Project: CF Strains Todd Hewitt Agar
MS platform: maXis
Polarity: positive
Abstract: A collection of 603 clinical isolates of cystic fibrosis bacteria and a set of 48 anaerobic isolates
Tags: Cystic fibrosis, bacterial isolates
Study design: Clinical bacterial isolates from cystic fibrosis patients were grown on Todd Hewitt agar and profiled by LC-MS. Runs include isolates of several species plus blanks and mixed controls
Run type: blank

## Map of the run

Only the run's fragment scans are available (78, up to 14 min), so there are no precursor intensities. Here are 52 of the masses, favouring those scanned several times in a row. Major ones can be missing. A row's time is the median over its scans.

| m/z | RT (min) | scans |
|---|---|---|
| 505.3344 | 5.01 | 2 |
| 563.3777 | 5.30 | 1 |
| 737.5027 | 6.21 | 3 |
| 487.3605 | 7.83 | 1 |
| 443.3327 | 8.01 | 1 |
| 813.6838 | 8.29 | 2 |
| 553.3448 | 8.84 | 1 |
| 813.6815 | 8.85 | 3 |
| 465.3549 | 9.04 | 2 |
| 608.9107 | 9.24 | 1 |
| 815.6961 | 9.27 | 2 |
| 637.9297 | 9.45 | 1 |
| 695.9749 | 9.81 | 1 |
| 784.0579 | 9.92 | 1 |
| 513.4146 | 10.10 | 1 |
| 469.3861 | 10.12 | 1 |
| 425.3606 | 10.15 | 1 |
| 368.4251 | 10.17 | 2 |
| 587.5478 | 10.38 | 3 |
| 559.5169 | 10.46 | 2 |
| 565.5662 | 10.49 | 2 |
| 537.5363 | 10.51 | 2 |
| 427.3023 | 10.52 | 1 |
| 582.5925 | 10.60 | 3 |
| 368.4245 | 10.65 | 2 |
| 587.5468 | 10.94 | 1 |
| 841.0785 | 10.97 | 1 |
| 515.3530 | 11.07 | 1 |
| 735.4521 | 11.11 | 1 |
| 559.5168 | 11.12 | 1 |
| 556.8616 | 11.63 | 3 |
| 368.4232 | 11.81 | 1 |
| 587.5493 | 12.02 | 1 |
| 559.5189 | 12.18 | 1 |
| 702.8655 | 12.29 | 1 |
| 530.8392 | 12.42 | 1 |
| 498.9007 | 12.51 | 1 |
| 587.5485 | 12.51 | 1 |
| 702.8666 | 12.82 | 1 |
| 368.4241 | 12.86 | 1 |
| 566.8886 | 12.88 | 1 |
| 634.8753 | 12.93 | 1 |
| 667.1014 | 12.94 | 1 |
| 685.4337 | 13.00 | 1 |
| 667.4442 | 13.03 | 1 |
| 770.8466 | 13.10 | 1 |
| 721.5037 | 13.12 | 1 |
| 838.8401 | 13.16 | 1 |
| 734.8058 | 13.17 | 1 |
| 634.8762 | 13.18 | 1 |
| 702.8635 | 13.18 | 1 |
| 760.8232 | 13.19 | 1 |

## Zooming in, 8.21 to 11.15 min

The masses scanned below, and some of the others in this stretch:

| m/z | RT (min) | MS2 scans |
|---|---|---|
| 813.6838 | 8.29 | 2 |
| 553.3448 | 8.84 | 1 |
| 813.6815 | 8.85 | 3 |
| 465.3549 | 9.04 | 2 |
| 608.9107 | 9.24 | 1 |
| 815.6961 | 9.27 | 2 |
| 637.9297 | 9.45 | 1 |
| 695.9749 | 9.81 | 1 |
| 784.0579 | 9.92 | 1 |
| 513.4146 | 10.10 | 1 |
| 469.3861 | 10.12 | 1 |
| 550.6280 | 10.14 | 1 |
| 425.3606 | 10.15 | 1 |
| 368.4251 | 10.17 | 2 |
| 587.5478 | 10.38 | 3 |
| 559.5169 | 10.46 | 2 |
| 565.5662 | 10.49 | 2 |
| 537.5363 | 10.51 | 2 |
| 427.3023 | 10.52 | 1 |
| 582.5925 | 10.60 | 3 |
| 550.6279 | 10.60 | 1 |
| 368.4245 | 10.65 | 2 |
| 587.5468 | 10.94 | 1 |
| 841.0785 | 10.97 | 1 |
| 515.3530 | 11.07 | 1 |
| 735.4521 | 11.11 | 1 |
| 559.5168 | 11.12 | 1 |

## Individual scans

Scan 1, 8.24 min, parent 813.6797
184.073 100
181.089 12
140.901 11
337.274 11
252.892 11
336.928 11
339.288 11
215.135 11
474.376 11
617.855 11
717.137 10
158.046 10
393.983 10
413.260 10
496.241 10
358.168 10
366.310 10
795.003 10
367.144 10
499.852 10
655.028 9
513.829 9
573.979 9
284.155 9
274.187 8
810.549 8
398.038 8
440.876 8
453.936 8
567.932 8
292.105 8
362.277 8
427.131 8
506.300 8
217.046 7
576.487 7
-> Level 3: SM 42:2;O2 | C47H93N2O6P | [M+H]+. Sum composition; the individual chains are not resolved.
Peaks: 366.310 = C19H45NO3P+ | 339.288 = C21H39O3+ | 184.073 = C5H15NO4P+

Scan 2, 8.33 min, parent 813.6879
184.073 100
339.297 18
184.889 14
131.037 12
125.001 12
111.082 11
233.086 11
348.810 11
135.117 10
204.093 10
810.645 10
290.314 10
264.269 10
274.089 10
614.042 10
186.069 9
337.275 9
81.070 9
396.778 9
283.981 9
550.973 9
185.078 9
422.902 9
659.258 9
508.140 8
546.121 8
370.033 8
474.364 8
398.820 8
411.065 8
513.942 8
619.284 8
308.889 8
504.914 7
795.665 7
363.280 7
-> SM 42:2;O2, C47H93N2O6P, [M+H]+; sphingomyelin by its class-specific fragments. Sum composition; the individual chains are not resolved.
Peaks: 795.665 = C47H92N2O5P+ (loss of H2O) | 264.269 = C18H34N+ | 184.073 = C5H15NO4P+ | 135.117 = C10H15+ | 125.001 = C2H6O4P+ | 81.070 = C6H9+

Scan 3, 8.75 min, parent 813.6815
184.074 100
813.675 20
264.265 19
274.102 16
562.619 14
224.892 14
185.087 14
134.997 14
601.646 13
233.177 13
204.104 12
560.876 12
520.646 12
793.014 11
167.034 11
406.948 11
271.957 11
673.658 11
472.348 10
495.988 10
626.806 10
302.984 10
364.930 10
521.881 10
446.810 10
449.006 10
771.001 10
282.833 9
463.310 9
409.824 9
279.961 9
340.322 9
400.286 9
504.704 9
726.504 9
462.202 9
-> Lipid: SM 42:2;O2 (C47H93N2O6P, [M+H]+).
Peaks: 813.675 = C47H94N2O6P+ (precursor) | 340.322 = C21H42NO2+

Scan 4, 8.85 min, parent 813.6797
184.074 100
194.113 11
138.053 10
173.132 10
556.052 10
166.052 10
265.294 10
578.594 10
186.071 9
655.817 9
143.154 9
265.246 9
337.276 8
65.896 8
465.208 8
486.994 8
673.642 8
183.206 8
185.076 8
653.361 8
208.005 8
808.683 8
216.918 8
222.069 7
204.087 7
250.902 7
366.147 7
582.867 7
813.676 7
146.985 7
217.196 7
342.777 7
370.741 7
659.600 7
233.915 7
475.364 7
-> Tentatively the lipid SM 42:2;O2 (C47H93N2O6P, [M+H]+). This scan alone may not settle the call.
Peaks: 813.676 = C47H94N2O6P+ (precursor) | 475.364 = C25H52N2O4P+ | 217.196 = C16H25+ | 173.132 = C13H17+ | 143.154 = C8H19N2+ | 138.053 = C7H8NO2+

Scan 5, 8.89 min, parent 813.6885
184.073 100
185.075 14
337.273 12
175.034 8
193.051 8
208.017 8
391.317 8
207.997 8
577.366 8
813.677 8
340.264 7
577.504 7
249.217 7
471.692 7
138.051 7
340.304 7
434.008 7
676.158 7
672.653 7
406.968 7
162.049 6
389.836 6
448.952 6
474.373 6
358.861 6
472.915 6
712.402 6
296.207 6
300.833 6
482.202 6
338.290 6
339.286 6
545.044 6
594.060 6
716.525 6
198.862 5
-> Lipid: SM 42:2;O2 (C47H93N2O6P, [M+H]+).
Peaks: 813.677 = C47H94N2O6P+ (precursor) | 474.373 = C26H53NO4P+ | 340.264 = C23H34NO+ | 339.286 = C21H39O3+ | 249.217 = C12H29N2O3+ | 208.017 = C9H7NO3P+ | 184.073 = C5H15NO4P+

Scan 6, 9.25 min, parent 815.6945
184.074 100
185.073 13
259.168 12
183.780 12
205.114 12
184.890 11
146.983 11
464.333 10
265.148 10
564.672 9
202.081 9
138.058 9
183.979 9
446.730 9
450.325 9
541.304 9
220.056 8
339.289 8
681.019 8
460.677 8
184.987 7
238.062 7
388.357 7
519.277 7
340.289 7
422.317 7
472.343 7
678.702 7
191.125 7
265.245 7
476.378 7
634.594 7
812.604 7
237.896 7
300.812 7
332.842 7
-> Tentatively the lipid SM 42:1;O2 (C47H95N2O6P, [M+H]+).
Peaks: 634.594 = C44H76NO+ | 388.357 = C26H46NO+ | 259.168 = C17H23O2+ | 238.062 = C11H13NO3P+ | 146.983 = C4H4O4P+

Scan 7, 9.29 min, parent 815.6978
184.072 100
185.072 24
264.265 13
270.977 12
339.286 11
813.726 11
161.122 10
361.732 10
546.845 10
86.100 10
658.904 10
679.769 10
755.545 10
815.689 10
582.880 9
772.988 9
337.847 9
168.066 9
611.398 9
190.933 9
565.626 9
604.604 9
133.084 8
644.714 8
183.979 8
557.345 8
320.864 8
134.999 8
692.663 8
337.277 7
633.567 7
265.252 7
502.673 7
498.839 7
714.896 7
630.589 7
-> SM 42:1;O2, C47H95N2O6P, [M+H]+; sphingomyelin by its class-specific fragments.
Peaks: 815.689 = C47H96N2O6P+ (precursor) | 633.567 = C36H78N2O4P+ (loss of C11H18O2) | 604.604 = C40H78NO2+ | 565.626 = C39H81O+ | 339.286 = C21H39O3+ | 265.252 = C18H33O+ | 184.072 = C5H15NO4P+ | 168.066 = C8H10NO3+

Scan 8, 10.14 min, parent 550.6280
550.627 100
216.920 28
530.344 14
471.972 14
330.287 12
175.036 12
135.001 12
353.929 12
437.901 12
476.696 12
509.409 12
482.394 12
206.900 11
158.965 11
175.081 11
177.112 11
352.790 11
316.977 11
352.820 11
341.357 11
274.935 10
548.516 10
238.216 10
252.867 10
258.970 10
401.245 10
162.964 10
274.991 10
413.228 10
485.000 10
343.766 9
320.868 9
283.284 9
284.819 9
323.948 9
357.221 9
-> Best ion formula, uncertain: C38H80N+. Much of the strong signal is not assigned to this ion.

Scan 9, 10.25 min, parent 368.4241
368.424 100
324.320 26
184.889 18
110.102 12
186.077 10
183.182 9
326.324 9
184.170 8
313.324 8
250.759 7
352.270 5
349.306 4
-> Best ion formula, uncertain: C25H54N+.

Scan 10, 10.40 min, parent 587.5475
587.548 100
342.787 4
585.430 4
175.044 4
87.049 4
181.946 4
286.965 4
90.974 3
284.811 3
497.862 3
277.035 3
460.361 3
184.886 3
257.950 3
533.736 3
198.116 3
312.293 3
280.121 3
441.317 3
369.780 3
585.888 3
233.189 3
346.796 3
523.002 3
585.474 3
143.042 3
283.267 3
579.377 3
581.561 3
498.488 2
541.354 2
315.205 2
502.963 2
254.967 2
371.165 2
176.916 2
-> Best ion formula, uncertain: C36H72N2NaO2+. Another ion of the same compound would help confirm this.

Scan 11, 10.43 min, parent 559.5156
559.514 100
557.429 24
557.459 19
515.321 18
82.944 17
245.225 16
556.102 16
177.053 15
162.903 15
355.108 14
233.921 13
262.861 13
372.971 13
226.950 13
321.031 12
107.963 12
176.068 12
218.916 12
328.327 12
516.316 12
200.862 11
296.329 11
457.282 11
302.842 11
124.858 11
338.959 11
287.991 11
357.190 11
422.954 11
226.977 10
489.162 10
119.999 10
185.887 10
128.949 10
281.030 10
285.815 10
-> Best ion formula, uncertain: C34H68N2NaO2+. Another ion of the same compound would help confirm this. Much of the strong signal is not assigned to this ion.

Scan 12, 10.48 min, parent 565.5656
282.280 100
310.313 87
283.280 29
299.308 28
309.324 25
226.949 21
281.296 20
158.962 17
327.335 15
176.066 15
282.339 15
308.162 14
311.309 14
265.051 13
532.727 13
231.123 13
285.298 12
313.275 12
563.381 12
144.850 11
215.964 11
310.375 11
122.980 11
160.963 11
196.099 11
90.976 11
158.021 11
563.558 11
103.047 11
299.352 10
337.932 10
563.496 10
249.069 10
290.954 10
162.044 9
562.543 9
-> Best ion formula, uncertain: C36H73N2O2+.

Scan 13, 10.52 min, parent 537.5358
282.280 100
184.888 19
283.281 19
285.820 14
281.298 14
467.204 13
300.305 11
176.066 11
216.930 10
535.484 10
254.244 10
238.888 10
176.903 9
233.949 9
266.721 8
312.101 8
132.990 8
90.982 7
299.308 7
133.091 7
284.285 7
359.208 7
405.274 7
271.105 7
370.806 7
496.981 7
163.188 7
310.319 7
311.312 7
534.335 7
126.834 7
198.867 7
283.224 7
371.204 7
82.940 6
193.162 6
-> Best ion formula, uncertain: C34H69N2O2+. Much of the strong signal is not assigned to this ion.

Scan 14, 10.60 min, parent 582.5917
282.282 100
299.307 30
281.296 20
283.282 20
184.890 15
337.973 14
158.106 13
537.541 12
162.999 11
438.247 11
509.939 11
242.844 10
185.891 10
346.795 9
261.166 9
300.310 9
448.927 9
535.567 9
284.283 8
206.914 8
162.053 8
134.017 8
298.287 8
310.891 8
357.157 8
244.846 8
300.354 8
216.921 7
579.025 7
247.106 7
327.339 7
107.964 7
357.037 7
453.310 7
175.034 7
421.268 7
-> The ion is C36H76N3O2+. Another ion of the same compound would help confirm this. Much of the strong signal is not assigned to this ion.

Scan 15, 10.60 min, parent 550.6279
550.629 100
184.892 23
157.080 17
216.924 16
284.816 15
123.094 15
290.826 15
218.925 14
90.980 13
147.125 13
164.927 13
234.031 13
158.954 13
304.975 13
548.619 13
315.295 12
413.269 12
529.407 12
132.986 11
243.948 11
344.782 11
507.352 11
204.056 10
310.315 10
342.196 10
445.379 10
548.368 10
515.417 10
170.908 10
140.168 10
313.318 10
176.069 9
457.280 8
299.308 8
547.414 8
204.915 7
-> Best ion formula, uncertain: C38H80N+. Much of the strong signal is not assigned to this ion.

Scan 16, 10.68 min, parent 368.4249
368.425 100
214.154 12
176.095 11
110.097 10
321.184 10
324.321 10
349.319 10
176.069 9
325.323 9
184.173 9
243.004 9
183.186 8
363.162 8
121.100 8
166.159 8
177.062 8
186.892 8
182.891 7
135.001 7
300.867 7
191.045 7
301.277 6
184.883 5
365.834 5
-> The ion is C25H54N+. This scan alone may not settle the call.

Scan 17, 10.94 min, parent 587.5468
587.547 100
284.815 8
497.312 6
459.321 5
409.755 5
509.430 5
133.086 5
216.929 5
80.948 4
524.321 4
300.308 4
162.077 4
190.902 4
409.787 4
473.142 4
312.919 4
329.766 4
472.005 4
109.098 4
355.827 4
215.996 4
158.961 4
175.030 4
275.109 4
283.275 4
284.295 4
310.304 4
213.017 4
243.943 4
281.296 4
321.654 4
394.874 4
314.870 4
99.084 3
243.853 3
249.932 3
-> Best ion formula, uncertain: C36H72N2NaO2+. Another ion of the same compound would help confirm this.

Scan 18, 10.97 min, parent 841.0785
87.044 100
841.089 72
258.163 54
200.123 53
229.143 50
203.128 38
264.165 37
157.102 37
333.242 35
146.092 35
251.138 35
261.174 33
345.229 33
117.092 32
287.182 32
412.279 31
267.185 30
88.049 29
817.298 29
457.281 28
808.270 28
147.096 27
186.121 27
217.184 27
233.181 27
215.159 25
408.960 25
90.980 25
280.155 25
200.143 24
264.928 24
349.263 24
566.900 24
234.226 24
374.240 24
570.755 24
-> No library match. Formula: undetermined.

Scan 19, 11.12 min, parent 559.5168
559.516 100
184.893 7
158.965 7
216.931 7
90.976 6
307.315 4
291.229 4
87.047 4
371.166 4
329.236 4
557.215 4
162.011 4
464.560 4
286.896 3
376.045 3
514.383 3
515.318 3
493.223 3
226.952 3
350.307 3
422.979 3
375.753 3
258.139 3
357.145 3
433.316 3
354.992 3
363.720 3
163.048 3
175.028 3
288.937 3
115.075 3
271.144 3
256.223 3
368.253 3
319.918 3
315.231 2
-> Best ion formula, uncertain: C34H68N2NaO2+. Another ion of the same compound would help confirm this.

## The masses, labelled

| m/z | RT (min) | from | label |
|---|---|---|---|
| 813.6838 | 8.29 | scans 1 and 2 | SM 42:2;O2, C47H93N2O6P [M+H]+ |
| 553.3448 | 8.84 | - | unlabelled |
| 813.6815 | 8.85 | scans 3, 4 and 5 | SM 42:2;O2, C47H93N2O6P [M+H]+ |
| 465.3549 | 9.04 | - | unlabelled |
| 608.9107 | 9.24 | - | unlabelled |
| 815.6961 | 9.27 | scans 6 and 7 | SM 42:1;O2, C47H95N2O6P [M+H]+ |
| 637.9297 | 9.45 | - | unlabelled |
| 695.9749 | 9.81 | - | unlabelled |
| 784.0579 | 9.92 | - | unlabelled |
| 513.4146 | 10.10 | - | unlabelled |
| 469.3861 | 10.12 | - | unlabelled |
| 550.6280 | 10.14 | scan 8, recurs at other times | tentatively C38H80N+ (the spectrum may be mixed) (perhaps background, or a peak's tail) |
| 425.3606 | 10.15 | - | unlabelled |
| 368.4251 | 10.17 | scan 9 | tentatively C25H54N+ |
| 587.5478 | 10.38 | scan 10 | tentatively C36H72N2NaO2+ |
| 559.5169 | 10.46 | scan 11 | tentatively C34H68N2NaO2+ (the spectrum may be mixed) |
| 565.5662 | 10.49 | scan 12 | tentatively C36H73N2O2+ |
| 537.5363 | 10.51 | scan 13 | tentatively C34H69N2O2+ (the spectrum may be mixed) |
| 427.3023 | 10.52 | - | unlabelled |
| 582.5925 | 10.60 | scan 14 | probably C36H76N3O2+ (the spectrum may be mixed) |
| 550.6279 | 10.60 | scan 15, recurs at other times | tentatively C38H80N+ (the spectrum may be mixed) (perhaps background, or a peak's tail) |
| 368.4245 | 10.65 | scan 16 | probably C25H54N+ |
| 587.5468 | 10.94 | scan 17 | tentatively C36H72N2NaO2+ |
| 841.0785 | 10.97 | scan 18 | unlabelled |
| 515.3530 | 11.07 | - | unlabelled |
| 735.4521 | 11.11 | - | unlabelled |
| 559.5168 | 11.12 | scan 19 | tentatively C34H68N2NaO2+ |